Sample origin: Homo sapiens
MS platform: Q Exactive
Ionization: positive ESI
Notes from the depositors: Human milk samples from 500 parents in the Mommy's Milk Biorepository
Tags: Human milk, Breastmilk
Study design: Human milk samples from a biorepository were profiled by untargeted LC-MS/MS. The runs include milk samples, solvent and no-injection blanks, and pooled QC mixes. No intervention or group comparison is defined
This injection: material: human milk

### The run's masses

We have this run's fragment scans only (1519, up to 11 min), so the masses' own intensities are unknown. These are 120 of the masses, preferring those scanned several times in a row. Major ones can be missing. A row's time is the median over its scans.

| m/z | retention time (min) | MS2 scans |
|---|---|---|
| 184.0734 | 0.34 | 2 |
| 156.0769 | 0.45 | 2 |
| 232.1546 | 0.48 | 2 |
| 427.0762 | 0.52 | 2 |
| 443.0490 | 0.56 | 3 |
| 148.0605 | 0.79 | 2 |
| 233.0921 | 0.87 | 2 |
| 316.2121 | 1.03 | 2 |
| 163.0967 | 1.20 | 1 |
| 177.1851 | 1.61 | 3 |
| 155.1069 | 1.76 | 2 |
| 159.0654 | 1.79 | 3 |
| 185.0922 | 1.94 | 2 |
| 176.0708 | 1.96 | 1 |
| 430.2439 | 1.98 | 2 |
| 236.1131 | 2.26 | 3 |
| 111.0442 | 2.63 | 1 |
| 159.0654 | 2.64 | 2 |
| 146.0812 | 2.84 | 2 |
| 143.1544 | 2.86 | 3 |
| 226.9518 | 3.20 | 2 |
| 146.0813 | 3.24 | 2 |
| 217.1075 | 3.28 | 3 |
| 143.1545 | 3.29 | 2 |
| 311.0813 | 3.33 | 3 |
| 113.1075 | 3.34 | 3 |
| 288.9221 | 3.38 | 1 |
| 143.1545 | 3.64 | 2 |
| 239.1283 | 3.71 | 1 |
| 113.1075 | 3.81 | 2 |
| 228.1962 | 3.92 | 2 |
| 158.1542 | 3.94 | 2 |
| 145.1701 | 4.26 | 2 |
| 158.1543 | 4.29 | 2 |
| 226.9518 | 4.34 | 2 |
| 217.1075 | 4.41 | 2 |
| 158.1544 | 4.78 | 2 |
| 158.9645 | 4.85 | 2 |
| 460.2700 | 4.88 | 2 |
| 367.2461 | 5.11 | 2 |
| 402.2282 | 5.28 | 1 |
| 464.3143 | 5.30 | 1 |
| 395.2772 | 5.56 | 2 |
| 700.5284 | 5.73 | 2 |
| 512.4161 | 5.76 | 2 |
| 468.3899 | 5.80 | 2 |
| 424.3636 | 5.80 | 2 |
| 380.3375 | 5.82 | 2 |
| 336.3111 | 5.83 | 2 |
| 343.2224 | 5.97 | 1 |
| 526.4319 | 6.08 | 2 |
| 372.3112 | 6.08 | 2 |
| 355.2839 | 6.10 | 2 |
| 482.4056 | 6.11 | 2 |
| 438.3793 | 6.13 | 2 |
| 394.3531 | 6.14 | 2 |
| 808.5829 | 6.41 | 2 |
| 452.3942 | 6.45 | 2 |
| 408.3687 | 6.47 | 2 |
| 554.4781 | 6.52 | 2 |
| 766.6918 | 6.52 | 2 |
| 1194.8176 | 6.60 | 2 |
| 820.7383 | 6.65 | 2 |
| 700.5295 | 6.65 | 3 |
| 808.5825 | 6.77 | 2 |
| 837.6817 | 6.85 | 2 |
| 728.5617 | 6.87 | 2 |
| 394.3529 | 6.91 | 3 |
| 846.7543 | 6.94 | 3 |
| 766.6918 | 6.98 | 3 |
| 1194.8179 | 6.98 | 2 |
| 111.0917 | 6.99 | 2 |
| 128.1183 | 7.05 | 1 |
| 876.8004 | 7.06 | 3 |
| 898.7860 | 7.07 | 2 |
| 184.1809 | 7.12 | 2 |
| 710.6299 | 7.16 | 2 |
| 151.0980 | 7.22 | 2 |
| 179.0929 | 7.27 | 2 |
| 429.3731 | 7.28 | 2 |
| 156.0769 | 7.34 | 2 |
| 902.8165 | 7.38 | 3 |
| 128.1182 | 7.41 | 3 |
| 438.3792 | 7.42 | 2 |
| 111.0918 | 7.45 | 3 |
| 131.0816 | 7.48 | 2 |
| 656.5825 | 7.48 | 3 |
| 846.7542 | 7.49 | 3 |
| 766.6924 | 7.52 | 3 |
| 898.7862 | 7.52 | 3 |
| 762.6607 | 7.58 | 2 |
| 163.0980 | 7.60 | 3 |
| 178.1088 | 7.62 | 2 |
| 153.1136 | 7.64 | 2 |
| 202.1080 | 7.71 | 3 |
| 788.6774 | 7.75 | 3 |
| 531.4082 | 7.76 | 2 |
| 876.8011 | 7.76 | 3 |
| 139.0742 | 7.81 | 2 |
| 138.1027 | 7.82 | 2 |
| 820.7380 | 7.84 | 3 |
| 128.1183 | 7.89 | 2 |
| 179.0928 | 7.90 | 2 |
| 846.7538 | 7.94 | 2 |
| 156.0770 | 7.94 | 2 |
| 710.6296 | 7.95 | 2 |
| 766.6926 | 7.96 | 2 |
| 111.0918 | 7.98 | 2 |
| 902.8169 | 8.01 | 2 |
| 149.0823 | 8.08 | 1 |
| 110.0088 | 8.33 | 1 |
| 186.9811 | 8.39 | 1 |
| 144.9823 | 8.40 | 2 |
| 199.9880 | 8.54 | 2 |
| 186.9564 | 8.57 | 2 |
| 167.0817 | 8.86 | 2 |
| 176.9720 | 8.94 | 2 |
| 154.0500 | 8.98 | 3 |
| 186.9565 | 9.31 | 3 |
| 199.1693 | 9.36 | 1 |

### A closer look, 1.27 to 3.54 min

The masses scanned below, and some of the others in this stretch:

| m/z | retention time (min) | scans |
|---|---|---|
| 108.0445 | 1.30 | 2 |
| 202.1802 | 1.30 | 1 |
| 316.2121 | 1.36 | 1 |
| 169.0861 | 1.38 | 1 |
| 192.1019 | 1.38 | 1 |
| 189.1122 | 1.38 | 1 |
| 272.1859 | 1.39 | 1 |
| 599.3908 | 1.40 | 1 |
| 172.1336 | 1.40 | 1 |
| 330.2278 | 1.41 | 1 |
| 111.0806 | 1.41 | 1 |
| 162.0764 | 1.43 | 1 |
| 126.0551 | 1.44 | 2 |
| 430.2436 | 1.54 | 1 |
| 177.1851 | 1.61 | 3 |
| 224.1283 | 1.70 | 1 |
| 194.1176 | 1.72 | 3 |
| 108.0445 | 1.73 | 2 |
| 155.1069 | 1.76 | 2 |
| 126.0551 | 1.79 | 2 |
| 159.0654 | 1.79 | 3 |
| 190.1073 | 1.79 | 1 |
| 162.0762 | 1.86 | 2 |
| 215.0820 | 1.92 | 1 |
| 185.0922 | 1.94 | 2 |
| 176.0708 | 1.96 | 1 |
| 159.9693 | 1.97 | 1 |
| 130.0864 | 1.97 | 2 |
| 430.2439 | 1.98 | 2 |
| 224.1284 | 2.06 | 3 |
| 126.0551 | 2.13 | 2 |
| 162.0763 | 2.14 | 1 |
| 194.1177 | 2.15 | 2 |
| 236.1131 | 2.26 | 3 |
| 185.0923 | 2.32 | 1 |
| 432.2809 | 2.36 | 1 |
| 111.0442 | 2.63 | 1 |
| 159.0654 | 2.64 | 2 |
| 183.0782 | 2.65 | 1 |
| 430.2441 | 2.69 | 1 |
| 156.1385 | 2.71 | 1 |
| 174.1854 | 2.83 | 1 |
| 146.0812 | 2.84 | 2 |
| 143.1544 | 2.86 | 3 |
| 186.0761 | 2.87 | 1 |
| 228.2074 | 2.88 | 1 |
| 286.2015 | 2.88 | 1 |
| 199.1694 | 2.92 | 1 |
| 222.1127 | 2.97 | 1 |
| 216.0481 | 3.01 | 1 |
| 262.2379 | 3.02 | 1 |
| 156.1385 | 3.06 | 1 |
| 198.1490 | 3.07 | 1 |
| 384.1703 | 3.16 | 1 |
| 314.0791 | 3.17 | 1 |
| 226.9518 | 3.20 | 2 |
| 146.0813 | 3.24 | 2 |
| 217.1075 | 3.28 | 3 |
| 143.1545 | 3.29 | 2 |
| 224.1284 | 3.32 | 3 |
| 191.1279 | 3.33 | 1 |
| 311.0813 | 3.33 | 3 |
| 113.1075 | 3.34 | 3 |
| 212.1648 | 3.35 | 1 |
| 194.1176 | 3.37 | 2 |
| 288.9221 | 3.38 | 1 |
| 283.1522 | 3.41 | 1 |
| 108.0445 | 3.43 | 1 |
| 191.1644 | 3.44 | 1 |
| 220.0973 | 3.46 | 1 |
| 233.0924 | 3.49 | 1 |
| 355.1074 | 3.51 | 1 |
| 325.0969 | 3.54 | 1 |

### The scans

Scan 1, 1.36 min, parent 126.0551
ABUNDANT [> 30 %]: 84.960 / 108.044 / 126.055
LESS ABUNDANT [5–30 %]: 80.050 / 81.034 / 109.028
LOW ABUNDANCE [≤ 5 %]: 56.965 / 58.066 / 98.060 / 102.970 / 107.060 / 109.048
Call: Ion C6H8NO2+, likely [M+H]+ of C6H7NO2; structure open. Likely class: Phenols.
Candidates for C6H7NO2 [M+H]+, with the chance of each: 4-aminobenzene-1,3-diol, Nc1ccc(O)cc1O (0.06); 4-Aminocatechol, Nc1ccc(O)c(O)c1 (0.06); 3-aminobenzene-1,2-diol, Nc1cccc(O)c1O (0.06); 2-aminobenzene-1,3-diol, Nc1c(O)cccc1O (0.05); aminohydroquinone, Nc1cc(O)ccc1O (0.04); none of these (0.73)
Annotated peaks: 80.050: C5H6N+ (CH2O2 lost); 81.034: C5H5O+ (CH3NO lost); 108.044: C6H6NO+ (H2O lost); 109.028: C6H5O2+ (NH3 lost); 126.055: C6H8NO2+ precursor

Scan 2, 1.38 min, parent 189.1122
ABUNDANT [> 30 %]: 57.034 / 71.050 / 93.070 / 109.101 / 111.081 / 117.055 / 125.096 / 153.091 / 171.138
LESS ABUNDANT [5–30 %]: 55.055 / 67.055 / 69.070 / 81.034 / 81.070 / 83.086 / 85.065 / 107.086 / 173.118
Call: The ion is C9H17O4+.
Annotated peaks: 55.055: C4H7+; 57.034: C3H5O+; 67.055: C5H7+; 69.070: C5H9+; 71.050: C4H7O+; 81.034: C5H5O+; 81.070: C6H9+; 83.086: C6H11+; 85.065: C5H9O+; 93.070: C7H9+; 107.086: C8H11+; 109.101: C8H13+ (CH4O4 lost); 111.081: C7H11O+ (C2H6O3 lost); 117.055: C5H9O3+ (C4H8O lost); 125.096: C8H13O+ (CH2O2 + H2O lost); 153.091: C9H13O2+ (2 H2O lost)

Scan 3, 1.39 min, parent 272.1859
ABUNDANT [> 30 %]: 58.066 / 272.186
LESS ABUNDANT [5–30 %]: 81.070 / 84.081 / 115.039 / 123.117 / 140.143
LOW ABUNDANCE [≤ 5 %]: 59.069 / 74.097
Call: Ion C14H26NO4+, likely [M+H]+ of C14H25NO4; structure open. Likely class: Fatty Acyls.
Candidates for C14H25NO4 [M+H]+, with the chance of each: COC(=O)CCC(=O)OC1CC(C)(C)NC(C)(C)C1 (0.25); CC1(C)CC(OC(=O)CCCC(=O)O)CC(C)(C)N1 (0.23); CC(CC(=O)OC1CC(C)(C)NC(C)(C)C1)C(=O)O (0.04); none of these (0.48)
Annotated peaks: 58.066: C3H8N+; 81.070: C6H9+; 84.081: C5H10N+; 115.039: C5H7O3+; 123.117: C9H15+; 140.143: C9H18N+; 272.186: C14H26NO4+ precursor

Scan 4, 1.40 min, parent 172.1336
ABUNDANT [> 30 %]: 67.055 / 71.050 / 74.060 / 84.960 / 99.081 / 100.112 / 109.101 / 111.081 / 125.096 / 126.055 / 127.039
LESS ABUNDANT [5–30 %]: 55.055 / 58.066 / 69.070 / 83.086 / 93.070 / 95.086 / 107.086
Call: The ion is C9H18NO2+. Possibly formed in the source.
Annotated peaks: 55.055: C4H7+; 67.055: C5H7+; 69.070: C5H9+; 71.050: C4H7O+; 83.086: C6H11+ (C3H7NO2 lost); 93.070: C7H9+; 95.086: C7H11+ (C2H7NO2 lost); 99.081: C6H11O+ (C3H7NO lost); 107.086: C8H11+; 109.101: C8H13+ (CH5NO2 lost); 111.081: C7H11O+ (C2H7NO lost); 125.096: C8H13O+ (CH5NO lost)

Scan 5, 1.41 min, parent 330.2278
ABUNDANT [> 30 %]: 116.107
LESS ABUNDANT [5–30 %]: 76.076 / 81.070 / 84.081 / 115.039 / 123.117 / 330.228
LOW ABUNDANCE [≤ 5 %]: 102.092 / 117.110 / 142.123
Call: Ion C17H32NO5+, likely [M+H]+ of C17H31NO5; structure open. Likely class: Fatty Acyls.
Candidates for C17H31NO5 [M+H]+, with the chance of each: COCCN1C(C)(C)CC(OC(=O)CCCC(=O)O)CC1(C)C (in silico) (0.09); COCCN1C(C)(C)CC(OC(=O)CCC(=O)OC)CC1(C)C (in silico) (0.06); none of these (0.85)
Annotated peaks: 76.076: C3H10NO+; 81.070: C6H9+; 84.081: C5H10N+; 102.092: C5H12NO+; 115.039: C5H7O3+; 116.107: C6H14NO+; 123.117: C9H15+; 142.123: C8H16NO+; 330.228: C17H32NO5+ precursor

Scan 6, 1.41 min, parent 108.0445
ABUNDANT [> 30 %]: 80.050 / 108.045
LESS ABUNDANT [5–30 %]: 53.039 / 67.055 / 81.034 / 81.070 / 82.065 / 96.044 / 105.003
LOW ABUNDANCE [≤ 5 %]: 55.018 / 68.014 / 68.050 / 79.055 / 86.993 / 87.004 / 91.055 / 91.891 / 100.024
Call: The ion is C6H6NO+.
Candidates, with the chance of each: 3-amino-4-hydroxycyclohexa-2,5-dien-1-one, NC1=CC(=O)C=CC1O as [M+H-H2O]+ (0.09); Pyridine-3-carbaldehyde, O=Cc1cccnc1 as [M+H]+ (0.05); none of these (0.86)
Annotated peaks: 53.039: C4H5+ (C2HNO lost); 55.018: C3H3O+ (C3H3N lost); 68.014: C3H2NO+ (C3H4 lost); 80.050: C5H6N+ (CO lost); 81.034: C5H5O+ (HCN lost); 108.045: C6H6NO+ precursor

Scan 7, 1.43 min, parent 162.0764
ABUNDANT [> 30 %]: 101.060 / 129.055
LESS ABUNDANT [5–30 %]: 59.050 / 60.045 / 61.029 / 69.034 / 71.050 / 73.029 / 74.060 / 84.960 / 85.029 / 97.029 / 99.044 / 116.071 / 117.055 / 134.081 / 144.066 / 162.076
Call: The ion is C6H12NO4+.
Annotated peaks: 59.050: C3H7O+; 60.045: C2H6NO+; 61.029: C2H5O2+; 69.034: C4H5O+ (C2H7NO3 lost); 71.050: C4H7O+ (C2H5NO3 lost); 73.029: C3H5O2+ (C3H7NO2 lost); 74.060: C3H8NO+ (C3H4O3 lost); 85.029: C4H5O2+ (C2H7NO2 lost); 97.029: C5H5O2+; 99.044: C5H7O2+ (CH5NO2 lost); 101.060: C5H9O2+ (CH3NO2 lost); 116.071: C5H10NO2+ (CH2O2 lost); 117.055: C5H9O3+ (CH3NO lost); 134.081: C5H12NO3+ (CO lost); 144.066: C6H10NO3+ (H2O lost); 162.076: C6H12NO4+ precursor

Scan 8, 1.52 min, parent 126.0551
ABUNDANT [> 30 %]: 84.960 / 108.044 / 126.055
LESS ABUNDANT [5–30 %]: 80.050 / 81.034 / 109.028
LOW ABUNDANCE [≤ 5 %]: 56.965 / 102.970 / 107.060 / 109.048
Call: Ion C6H8NO2+, likely [M+H]+ of C6H7NO2; structure open. Likely class: Phenols.
Candidates for C6H7NO2 [M+H]+, with the chance of each: 4-aminobenzene-1,3-diol, Nc1ccc(O)cc1O (0.11); 4-Aminocatechol, Nc1ccc(O)c(O)c1 (0.11); 3-aminobenzene-1,2-diol, Nc1cccc(O)c1O (0.07); 2-aminobenzene-1,3-diol, Nc1c(O)cccc1O (0.05); aminohydroquinone, Nc1cc(O)ccc1O (0.04); none of these (0.62)
Annotated peaks: 80.050: C5H6N+ (CH2O2 lost); 81.034: C5H5O+ (CH3NO lost); 108.044: C6H6NO+ (H2O lost); 109.028: C6H5O2+ (NH3 lost); 126.055: C6H8NO2+ precursor

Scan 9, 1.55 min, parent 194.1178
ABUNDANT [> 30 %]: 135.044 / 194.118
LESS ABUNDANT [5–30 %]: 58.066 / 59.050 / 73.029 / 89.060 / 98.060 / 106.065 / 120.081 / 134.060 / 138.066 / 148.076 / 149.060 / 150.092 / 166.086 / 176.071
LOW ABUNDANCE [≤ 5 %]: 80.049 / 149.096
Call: The ion is C11H16NO2+.
Candidates, with the chance of each: (3-carboxyphenyl)methyl-trimethylazanium, C[N+](C)(C)Cc1cccc(C(=O)O)c1 as [M]+ (0.21); (4-carboxyphenyl)methyl-trimethylazanium, C[N+](C)(C)Cc1ccc(C(=O)O)cc1 as [M]+ (0.15); 1,3-Benzodioxolylbutanamine, CCC(N)Cc1ccc2c(c1)OCO2 as [M+H]+ (0.08); C[N+](C)(C)Cc1ccc2c(c1)OCO2 as [M]+ (in silico) (0.03); none of these (0.53)
Annotated peaks: 58.066: C3H8N+; 59.050: C3H7O+; 73.029: C3H5O2+; 80.049: C5H6N+; 98.060: C5H8NO+ (C6H8O lost); 106.065: C7H8N+ (C4H8O2 lost); 120.081: C8H10N+ (C3H6O2 lost); 134.060: C8H8NO+ (C3H8O lost); 135.044: C8H7O2+ (C3H9N lost); 148.076: C9H10NO+ (C2H6O lost); 149.060: C9H9O2+ (C2H7N lost); 149.096: C10H13O+ (CH3NO lost); 150.092: C9H12NO+ (C2H4O lost); 166.086: C9H12NO2+ (C2H4 lost); 194.118: C11H16NO2+ precursor

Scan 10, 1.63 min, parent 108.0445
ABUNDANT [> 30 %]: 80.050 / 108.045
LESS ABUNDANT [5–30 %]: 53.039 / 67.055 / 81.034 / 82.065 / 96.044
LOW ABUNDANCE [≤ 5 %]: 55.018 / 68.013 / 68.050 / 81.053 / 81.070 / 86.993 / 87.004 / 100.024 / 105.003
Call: The ion is C6H6NO+.
Candidates, with the chance of each: 3-amino-4-hydroxycyclohexa-2,5-dien-1-one, NC1=CC(=O)C=CC1O as [M+H-H2O]+ (0.18); Pyridine-3-carbaldehyde, O=Cc1cccnc1 as [M+H]+ (0.05); none of these (0.77)
Annotated peaks: 53.039: C4H5+ (C2HNO lost); 55.018: C3H3O+ (C3H3N lost); 68.013: C3H2NO+ (C3H4 lost); 80.050: C5H6N+ (CO lost); 81.034: C5H5O+ (HCN lost); 108.045: C6H6NO+ precursor

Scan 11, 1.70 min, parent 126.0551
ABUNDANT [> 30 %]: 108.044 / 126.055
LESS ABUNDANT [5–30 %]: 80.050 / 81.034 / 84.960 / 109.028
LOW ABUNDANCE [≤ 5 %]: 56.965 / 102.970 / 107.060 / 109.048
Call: Ion C6H8NO2+, likely [M+H]+ of C6H7NO2; structure open. Likely class: Phenols.
Candidates for C6H7NO2 [M+H]+, with the chance of each: 4-aminobenzene-1,3-diol, Nc1ccc(O)cc1O (0.11); 4-Aminocatechol, Nc1ccc(O)c(O)c1 (0.11); 3-aminobenzene-1,2-diol, Nc1cccc(O)c1O (0.07); 2-aminobenzene-1,3-diol, Nc1c(O)cccc1O (0.05); aminohydroquinone, Nc1cc(O)ccc1O (0.04); none of these (0.62)
Annotated peaks: 80.050: C5H6N+ (CH2O2 lost); 81.034: C5H5O+ (CH3NO lost); 108.044: C6H6NO+ (H2O lost); 109.028: C6H5O2+ (NH3 lost); 126.055: C6H8NO2+ precursor

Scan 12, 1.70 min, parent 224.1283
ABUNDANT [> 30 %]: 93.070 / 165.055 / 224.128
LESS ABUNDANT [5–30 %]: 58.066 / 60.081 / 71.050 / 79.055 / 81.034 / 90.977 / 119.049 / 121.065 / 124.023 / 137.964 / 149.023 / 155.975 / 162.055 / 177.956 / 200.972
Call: The ion is C12H18NO3+.
Annotated peaks: 58.066: C3H8N+; 60.081: C3H10N+; 71.050: C4H7O+; 79.055: C6H7+; 81.034: C5H5O+; 93.070: C7H9+; 119.049: C8H7O+; 121.065: C8H9O+; 162.055: C9H8NO2+; 165.055: C9H9O3+ (C3H9N lost); 224.128: C12H18NO3+ precursor

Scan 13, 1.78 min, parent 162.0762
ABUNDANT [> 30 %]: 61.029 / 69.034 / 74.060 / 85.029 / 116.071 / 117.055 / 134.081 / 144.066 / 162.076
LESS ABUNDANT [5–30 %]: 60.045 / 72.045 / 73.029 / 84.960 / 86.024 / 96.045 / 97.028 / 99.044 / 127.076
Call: The ion is C6H12NO4+.
Annotated peaks: 60.045: C2H6NO+; 61.029: C2H5O2+; 69.034: C4H5O+ (C2H7NO3 lost); 72.045: C3H6NO+ (C3H6O3 lost); 73.029: C3H5O2+ (C3H7NO2 lost); 74.060: C3H8NO+ (C3H4O3 lost); 85.029: C4H5O2+ (C2H7NO2 lost); 86.024: C3H4NO2+ (C3H8O2 lost); 96.045: C5H6NO+; 97.028: C5H5O2+; 99.044: C5H7O2+ (CH5NO2 lost); 116.071: C5H10NO2+ (CH2O2 lost); 117.055: C5H9O3+ (CH3NO lost); 134.081: C5H12NO3+ (CO lost); 144.066: C6H10NO3+ (H2O lost); 162.076: C6H12NO4+ precursor

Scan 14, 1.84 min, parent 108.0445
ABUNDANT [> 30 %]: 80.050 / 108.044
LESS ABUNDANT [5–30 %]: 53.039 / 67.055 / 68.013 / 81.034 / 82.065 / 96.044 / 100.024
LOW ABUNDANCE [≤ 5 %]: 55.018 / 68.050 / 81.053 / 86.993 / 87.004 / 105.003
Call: The ion is C6H6NO+.
Candidates, with the chance of each: 3-amino-4-hydroxycyclohexa-2,5-dien-1-one, NC1=CC(=O)C=CC1O as [M+H-H2O]+ (0.09); Pyridine-3-carbaldehyde, O=Cc1cccnc1 as [M+H]+ (0.05); none of these (0.86)
Annotated peaks: 53.039: C4H5+ (C2HNO lost); 68.013: C3H2NO+ (C3H4 lost); 80.050: C5H6N+ (CO lost); 81.034: C5H5O+ (HCN lost); 108.044: C6H6NO+ precursor

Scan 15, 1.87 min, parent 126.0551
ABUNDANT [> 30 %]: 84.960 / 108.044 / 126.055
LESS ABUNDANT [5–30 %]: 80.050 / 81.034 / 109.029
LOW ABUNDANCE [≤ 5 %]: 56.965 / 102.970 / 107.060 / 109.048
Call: Ion C6H8NO2+, likely [M+H]+ of C6H7NO2; structure open. Likely class: Phenols.
Candidates for C6H7NO2 [M+H]+, with the chance of each: 4-aminobenzene-1,3-diol, Nc1ccc(O)cc1O (0.11); 4-Aminocatechol, Nc1ccc(O)c(O)c1 (0.11); 3-aminobenzene-1,2-diol, Nc1cccc(O)c1O (0.07); 2-aminobenzene-1,3-diol, Nc1c(O)cccc1O (0.05); aminohydroquinone, Nc1cc(O)ccc1O (0.04); none of these (0.62)
Annotated peaks: 80.050: C5H6N+ (CH2O2 lost); 81.034: C5H5O+ (CH3NO lost); 108.044: C6H6NO+ (H2O lost); 109.029: C6H5O2+ (NH3 lost); 126.055: C6H8NO2+ precursor

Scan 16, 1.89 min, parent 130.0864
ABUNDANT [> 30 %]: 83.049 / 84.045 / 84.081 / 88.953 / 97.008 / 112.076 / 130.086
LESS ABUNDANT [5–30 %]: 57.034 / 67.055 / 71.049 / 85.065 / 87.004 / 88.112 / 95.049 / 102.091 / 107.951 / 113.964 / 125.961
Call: The ion is C6H12NO2+.
Candidates, with the chance of each: Nipecotic acid, O=C(O)C1CCCNC1 as [M+H]+ (0.21); Afegostat, OCC1CNCC(O)C1O as [M+H-H2O]+ (0.11); 3-ethyl-4-hydroxypyrrolidin-2-one, CCC1C(=O)NCC1O as [M+H]+ (0.04); none of these (0.64)
Annotated peaks: 57.034: C3H5O+ (C3H7NO lost); 67.055: C5H7+ (CH5NO2 lost); 71.049: C4H7O+ (C2H5NO lost); 83.049: C5H7O+ (CH5NO lost); 84.045: C4H6NO+ (C2H6O lost); 84.081: C5H10N+ (CH2O2 lost); 85.065: C5H9O+ (CH3NO lost); 95.049: C6H7O+ (H2O + NH3 lost); 102.091: C5H12NO+ (CO lost); 112.076: C6H10NO+ (H2O lost); 130.086: C6H12NO2+ precursor

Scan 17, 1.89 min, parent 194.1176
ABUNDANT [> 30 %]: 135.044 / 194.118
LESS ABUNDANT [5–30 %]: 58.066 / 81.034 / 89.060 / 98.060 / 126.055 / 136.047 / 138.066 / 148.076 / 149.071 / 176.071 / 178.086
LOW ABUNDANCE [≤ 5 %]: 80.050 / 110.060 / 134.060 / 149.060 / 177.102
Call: The ion is C11H16NO2+.
Candidates, with the chance of each: (3-carboxyphenyl)methyl-trimethylazanium, C[N+](C)(C)Cc1cccc(C(=O)O)c1 as [M]+ (0.21); (4-carboxyphenyl)methyl-trimethylazanium, C[N+](C)(C)Cc1ccc(C(=O)O)cc1 as [M]+ (0.15); 1,3-Benzodioxolylbutanamine, CCC(N)Cc1ccc2c(c1)OCO2 as [M+H]+ (0.08); C[N+](C)(C)Cc1ccc2c(c1)OCO2 as [M]+ (in silico) (0.03); none of these (0.53)
Annotated peaks: 58.066: C3H8N+; 80.050: C5H6N+; 81.034: C5H5O+; 98.060: C5H8NO+ (C6H8O lost); 110.060: C6H8NO+ (C5H8O lost); 126.055: C6H8NO2+ (C5H8 lost); 134.060: C8H8NO+ (C3H8O lost); 135.044: C8H7O2+ (C3H9N lost); 148.076: C9H10NO+ (C2H6O lost); 149.060: C9H9O2+ (C2H7N lost); 178.086: C10H12NO2+ (CH4 lost); 194.118: C11H16NO2+ precursor

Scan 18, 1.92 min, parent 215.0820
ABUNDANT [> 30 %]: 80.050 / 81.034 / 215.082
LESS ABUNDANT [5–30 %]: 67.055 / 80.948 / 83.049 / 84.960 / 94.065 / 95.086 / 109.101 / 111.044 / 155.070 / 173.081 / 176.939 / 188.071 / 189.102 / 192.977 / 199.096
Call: The ion is C12H11N2O2+.
Annotated peaks: 67.055: C5H7+; 80.050: C5H6N+; 81.034: C5H5O+; 83.049: C5H7O+; 94.065: C6H8N+; 111.044: C6H7O2+; 188.071: C11H10NO2+ (HCN lost); 215.082: C12H11N2O2+ precursor

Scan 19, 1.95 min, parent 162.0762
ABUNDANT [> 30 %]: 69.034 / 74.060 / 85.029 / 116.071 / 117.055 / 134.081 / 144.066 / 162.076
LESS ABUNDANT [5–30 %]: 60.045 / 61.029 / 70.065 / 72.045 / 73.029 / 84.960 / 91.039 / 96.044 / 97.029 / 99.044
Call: The ion is C6H12NO4+.
Annotated peaks: 60.045: C2H6NO+; 61.029: C2H5O2+; 69.034: C4H5O+ (C2H7NO3 lost); 70.065: C4H8N+ (C2H4O4 lost); 72.045: C3H6NO+ (C3H6O3 lost); 73.029: C3H5O2+ (C3H7NO2 lost); 74.060: C3H8NO+ (C3H4O3 lost); 85.029: C4H5O2+ (C2H7NO2 lost); 91.039: C3H7O3+ (C3H5NO lost); 96.044: C5H6NO+; 97.029: C5H5O2+; 99.044: C5H7O2+ (CH5NO2 lost); 116.071: C5H10NO2+ (CH2O2 lost); 117.055: C5H9O3+ (CH3NO lost); 134.081: C5H12NO3+ (CO lost); 144.066: C6H10NO3+ (H2O lost); 162.076: C6H12NO4+ precursor

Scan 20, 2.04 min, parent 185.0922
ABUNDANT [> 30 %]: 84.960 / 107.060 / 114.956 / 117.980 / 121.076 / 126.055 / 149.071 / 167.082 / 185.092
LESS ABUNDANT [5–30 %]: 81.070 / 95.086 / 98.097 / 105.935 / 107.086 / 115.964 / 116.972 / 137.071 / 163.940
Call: The ion is C8H13N2O3+.
Candidates for C8H12N2O3 [M+H]+, with the chance of each: 4-pyrazin-2-ylbutane-1,2,3-triol, OCC(O)C(O)Cc1cnccn1 (0.22); 3-[3-(hydroxymethyl)pyrazin-2-yl]propane-1,2-diol, OCc1nccnc1CC(O)CO (0.06); none of these (0.72)
Annotated peaks: 81.070: C6H9+; 95.086: C7H11+ (CH2N2O3 lost); 98.097: C6H12N+ (C2HNO3 lost); 107.060: C6H7N2+ (C2H6O3 lost); 121.076: C7H9N2+ (CH2O2 + H2O lost); 126.055: C6H8NO2+ (C2H5NO lost); 137.071: C7H9N2O+ (CH4O2 lost); 149.071: C8H9N2O+ (2 H2O lost); 167.082: C8H11N2O2+ (H2O lost); 185.092: C8H13N2O3+ precursor

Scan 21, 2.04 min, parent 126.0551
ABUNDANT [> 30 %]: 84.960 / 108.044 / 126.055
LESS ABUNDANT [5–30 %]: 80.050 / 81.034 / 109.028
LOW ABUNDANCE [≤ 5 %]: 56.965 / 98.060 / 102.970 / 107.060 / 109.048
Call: Ion C6H8NO2+, likely [M+H]+ of C6H7NO2; structure open. Likely class: Phenols.
Candidates for C6H7NO2 [M+H]+, with the chance of each: 4-aminobenzene-1,3-diol, Nc1ccc(O)cc1O (0.06); 4-Aminocatechol, Nc1ccc(O)c(O)c1 (0.06); 3-aminobenzene-1,2-diol, Nc1cccc(O)c1O (0.06); 2-aminobenzene-1,3-diol, Nc1c(O)cccc1O (0.05); aminohydroquinone, Nc1cc(O)ccc1O (0.04); none of these (0.73)
Annotated peaks: 80.050: C5H6N+ (CH2O2 lost); 81.034: C5H5O+ (CH3NO lost); 108.044: C6H6NO+ (H2O lost); 109.028: C6H5O2+ (NH3 lost); 126.055: C6H8NO2+ precursor

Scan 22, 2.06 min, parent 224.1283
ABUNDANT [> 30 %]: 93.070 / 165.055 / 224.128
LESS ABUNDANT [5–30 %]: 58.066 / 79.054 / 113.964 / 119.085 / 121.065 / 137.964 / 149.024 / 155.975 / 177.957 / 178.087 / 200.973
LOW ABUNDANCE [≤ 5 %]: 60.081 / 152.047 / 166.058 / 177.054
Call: The ion is C12H18NO3+.
Annotated peaks: 58.066: C3H8N+; 60.081: C3H10N+; 79.054: C6H7+; 93.070: C7H9+; 119.085: C9H11+; 121.065: C8H9O+; 152.047: C8H8O3+•; 165.055: C9H9O3+ (C3H9N lost); 178.087: C10H12NO2+ (C2H6O lost); 224.128: C12H18NO3+ precursor

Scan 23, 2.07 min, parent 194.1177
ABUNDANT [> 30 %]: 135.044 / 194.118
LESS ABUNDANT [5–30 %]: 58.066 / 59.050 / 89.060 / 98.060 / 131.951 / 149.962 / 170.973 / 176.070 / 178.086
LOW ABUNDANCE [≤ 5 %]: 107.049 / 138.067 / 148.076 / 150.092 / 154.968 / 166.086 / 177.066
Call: The ion is C11H16NO2+.
Candidates, with the chance of each: (3-carboxyphenyl)methyl-trimethylazanium, C[N+](C)(C)Cc1cccc(C(=O)O)c1 as [M]+ (0.21); (4-carboxyphenyl)methyl-trimethylazanium, C[N+](C)(C)Cc1ccc(C(=O)O)cc1 as [M]+ (0.15); 1,3-Benzodioxolylbutanamine, CCC(N)Cc1ccc2c(c1)OCO2 as [M+H]+ (0.08); C[N+](C)(C)Cc1ccc2c(c1)OCO2 as [M]+ (in silico) (0.03); none of these (0.53)
Annotated peaks: 58.066: C3H8N+; 59.050: C3H7O+; 98.060: C5H8NO+ (C6H8O lost); 107.049: C7H7O+ (C4H9NO lost); 135.044: C8H7O2+ (C3H9N lost); 148.076: C9H10NO+ (C2H6O lost); 150.092: C9H12NO+ (C2H4O lost); 166.086: C9H12NO2+ (C2H4 lost); 178.086: C10H12NO2+ (CH4 lost); 194.118: C11H16NO2+ precursor

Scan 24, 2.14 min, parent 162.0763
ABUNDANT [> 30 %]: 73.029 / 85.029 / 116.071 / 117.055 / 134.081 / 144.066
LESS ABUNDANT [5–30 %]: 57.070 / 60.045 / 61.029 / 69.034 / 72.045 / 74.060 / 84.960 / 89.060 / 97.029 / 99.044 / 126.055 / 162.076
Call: The ion is C6H12NO4+.
Annotated peaks: 57.070: C4H9+; 60.045: C2H6NO+; 61.029: C2H5O2+; 69.034: C4H5O+ (C2H7NO3 lost); 72.045: C3H6NO+ (C3H6O3 lost); 73.029: C3H5O2+ (C3H7NO2 lost); 74.060: C3H8NO+ (C3H4O3 lost); 85.029: C4H5O2+ (C2H7NO2 lost); 89.060: C4H9O2+ (C2H3NO2 lost); 97.029: C5H5O2+; 99.044: C5H7O2+ (CH5NO2 lost); 116.071: C5H10NO2+ (CH2O2 lost); 117.055: C5H9O3+ (CH3NO lost); 126.055: C6H8NO2+ (2 H2O lost); 134.081: C5H12NO3+ (CO lost); 144.066: C6H10NO3+ (H2O lost); 162.076: C6H12NO4+ precursor

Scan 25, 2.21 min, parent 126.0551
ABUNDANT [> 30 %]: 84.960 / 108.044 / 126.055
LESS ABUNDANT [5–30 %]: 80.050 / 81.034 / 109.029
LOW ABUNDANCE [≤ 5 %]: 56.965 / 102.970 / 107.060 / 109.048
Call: Ion C6H8NO2+, likely [M+H]+ of C6H7NO2; structure open. Likely class: Phenols.
Candidates for C6H7NO2 [M+H]+, with the chance of each: 4-aminobenzene-1,3-diol, Nc1ccc(O)cc1O (0.11); 4-Aminocatechol, Nc1ccc(O)c(O)c1 (0.11); 3-aminobenzene-1,2-diol, Nc1cccc(O)c1O (0.07); 2-aminobenzene-1,3-diol, Nc1c(O)cccc1O (0.05); aminohydroquinone, Nc1cc(O)ccc1O (0.04); none of these (0.62)
Annotated peaks: 80.050: C5H6N+ (CH2O2 lost); 81.034: C5H5O+ (CH3NO lost); 108.044: C6H6NO+ (H2O lost); 109.029: C6H5O2+ (NH3 lost); 126.055: C6H8NO2+ precursor

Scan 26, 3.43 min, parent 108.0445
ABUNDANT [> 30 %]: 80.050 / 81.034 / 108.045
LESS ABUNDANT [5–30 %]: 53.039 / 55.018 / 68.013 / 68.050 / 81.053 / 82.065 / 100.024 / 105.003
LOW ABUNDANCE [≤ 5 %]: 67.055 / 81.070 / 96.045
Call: The ion is C6H6NO+.
Candidates, with the chance of each: 3-amino-4-hydroxycyclohexa-2,5-dien-1-one, NC1=CC(=O)C=CC1O as [M+H-H2O]+ (0.18); Pyridine-3-carbaldehyde, O=Cc1cccnc1 as [M+H]+ (0.05); none of these (0.77)
Annotated peaks: 53.039: C4H5+ (C2HNO lost); 55.018: C3H3O+ (C3H3N lost); 68.013: C3H2NO+ (C3H4 lost); 80.050: C5H6N+ (CO lost); 81.034: C5H5O+ (HCN lost); 108.045: C6H6NO+ precursor

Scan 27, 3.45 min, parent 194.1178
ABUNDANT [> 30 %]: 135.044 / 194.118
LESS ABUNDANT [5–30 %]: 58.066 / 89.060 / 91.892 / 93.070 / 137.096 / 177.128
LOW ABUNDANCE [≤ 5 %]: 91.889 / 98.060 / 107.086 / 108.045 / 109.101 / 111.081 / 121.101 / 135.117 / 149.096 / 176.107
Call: The ion is C11H16NO2+.
Annotated peaks: 58.066: C3H8N+; 93.070: C7H9+; 98.060: C5H8NO+ (C6H8O lost); 107.086: C8H11+ (C3H5NO2 lost); 108.045: C6H6NO+ (C5H10O lost); 109.101: C8H13+ (C3H3NO2 lost); 111.081: C7H11O+ (C4H5NO lost); 121.101: C9H13+ (C2H3NO2 lost); 135.044: C8H7O2+ (C3H9N lost); 135.117: C10H15+ (CHNO2 lost); 137.096: C9H13O+ (C2H3NO lost); 149.096: C10H13O+ (CH3NO lost); 176.107: C11H14NO+ (H2O lost); 194.118: C11H16NO2+ precursor

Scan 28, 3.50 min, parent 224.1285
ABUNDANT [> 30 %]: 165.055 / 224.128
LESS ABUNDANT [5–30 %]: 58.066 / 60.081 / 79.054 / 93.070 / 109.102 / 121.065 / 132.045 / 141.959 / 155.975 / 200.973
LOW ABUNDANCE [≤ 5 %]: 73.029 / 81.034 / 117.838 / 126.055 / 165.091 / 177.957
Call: The ion is C12H18NO3+.
Annotated peaks: 58.066: C3H8N+; 60.081: C3H10N+; 73.029: C3H5O2+; 79.054: C6H7+; 81.034: C5H5O+; 93.070: C7H9+; 109.102: C8H13+; 121.065: C8H9O+; 126.055: C6H8NO2+ (C6H10O lost); 165.055: C9H9O3+ (C3H9N lost); 165.091: C10H13O2+ (C2H5NO lost); 224.128: C12H18NO3+ precursor

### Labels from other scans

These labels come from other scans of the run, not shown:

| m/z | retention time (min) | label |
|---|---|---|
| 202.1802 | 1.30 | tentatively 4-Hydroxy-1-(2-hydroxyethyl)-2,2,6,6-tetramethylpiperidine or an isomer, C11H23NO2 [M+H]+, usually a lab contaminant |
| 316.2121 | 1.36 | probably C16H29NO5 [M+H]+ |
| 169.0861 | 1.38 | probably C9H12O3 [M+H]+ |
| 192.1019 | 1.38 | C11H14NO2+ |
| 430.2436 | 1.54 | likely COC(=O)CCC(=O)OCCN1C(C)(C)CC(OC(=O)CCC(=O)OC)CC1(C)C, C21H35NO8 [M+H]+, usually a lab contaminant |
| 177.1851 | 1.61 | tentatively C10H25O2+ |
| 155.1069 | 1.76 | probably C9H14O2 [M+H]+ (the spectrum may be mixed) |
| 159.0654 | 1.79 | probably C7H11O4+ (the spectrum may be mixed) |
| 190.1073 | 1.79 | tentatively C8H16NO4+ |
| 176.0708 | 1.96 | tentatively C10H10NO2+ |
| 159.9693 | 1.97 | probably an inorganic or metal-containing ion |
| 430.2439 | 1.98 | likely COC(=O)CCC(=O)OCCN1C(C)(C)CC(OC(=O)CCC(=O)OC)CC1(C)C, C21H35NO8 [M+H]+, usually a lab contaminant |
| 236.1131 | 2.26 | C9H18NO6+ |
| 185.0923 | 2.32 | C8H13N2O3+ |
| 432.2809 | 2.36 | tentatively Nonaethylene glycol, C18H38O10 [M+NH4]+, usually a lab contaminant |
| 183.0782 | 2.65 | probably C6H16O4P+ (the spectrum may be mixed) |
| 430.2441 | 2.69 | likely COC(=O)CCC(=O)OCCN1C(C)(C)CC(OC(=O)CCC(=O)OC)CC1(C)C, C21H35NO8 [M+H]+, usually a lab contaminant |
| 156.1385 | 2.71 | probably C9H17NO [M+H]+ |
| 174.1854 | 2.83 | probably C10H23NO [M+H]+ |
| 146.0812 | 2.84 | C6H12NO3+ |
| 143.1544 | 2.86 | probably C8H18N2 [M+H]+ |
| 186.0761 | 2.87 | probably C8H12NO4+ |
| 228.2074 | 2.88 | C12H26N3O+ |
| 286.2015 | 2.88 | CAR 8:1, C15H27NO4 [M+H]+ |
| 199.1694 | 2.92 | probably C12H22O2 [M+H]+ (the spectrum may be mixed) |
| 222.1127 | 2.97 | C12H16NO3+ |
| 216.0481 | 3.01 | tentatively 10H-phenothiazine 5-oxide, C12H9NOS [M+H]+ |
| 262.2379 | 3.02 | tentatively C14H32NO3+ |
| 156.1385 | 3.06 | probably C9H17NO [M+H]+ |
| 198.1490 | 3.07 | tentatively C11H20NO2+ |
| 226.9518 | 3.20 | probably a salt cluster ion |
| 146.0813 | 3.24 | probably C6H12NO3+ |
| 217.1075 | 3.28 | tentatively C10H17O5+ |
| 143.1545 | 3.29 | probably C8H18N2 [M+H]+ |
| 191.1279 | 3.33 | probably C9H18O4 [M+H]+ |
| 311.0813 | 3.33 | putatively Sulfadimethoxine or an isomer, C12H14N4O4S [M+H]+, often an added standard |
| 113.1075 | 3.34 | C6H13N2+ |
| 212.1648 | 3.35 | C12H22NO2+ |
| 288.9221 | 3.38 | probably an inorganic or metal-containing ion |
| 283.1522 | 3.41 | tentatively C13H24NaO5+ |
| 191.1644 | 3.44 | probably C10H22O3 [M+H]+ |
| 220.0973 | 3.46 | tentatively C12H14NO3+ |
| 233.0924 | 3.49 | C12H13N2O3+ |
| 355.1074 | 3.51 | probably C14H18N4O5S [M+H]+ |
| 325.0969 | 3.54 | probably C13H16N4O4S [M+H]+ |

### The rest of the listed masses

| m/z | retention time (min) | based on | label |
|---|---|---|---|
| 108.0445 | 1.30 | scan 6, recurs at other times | C6H6NO+ (perhaps background, or a peak's tail) |
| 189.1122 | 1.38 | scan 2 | C9H17O4+ |
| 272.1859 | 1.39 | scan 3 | probably C14H25NO4 [M+H]+ |
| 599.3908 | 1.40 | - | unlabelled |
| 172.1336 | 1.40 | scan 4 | C9H18NO2+ |
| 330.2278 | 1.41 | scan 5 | probably C17H31NO5 [M+H]+ |
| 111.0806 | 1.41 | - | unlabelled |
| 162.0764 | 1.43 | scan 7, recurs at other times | C6H12NO4+ (perhaps background, or a peak's tail) |
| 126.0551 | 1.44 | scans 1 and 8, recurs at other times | probably C6H7NO2 [M+H]+ (perhaps background, or a peak's tail) |
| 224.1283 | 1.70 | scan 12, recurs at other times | C12H18NO3+ (perhaps background, or a peak's tail) |
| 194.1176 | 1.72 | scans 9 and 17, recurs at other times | C11H16NO2+ (perhaps background, or a peak's tail) |
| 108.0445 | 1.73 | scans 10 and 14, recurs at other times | C6H6NO+ (perhaps background, or a peak's tail) |
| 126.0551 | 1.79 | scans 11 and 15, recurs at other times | probably C6H7NO2 [M+H]+ (perhaps background, or a peak's tail) |
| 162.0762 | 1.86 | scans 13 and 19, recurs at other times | C6H12NO4+ (perhaps background, or a peak's tail) |
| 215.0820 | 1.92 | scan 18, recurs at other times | C12H11N2O2+ (perhaps background, or a peak's tail) |
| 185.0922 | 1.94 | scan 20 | C8H13N2O3+ |
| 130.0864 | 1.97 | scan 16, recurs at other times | C6H12NO2+ (perhaps background, or a peak's tail) |
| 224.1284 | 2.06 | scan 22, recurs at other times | C12H18NO3+ (perhaps background, or a peak's tail) |
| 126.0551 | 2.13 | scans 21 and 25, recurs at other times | probably C6H7NO2 [M+H]+ (perhaps background, or a peak's tail) |
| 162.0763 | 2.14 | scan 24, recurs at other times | C6H12NO4+ (perhaps background, or a peak's tail) |
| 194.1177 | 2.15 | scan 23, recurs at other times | C11H16NO2+ (perhaps background, or a peak's tail) |
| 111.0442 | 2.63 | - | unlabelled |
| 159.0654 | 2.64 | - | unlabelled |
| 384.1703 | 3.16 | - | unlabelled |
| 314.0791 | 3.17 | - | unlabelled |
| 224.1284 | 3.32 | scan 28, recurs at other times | C12H18NO3+ (perhaps background, or a peak's tail) |
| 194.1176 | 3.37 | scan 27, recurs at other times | C11H16NO2+ (perhaps background, or a peak's tail) |
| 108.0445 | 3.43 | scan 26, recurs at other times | C6H6NO+ (perhaps background, or a peak's tail) |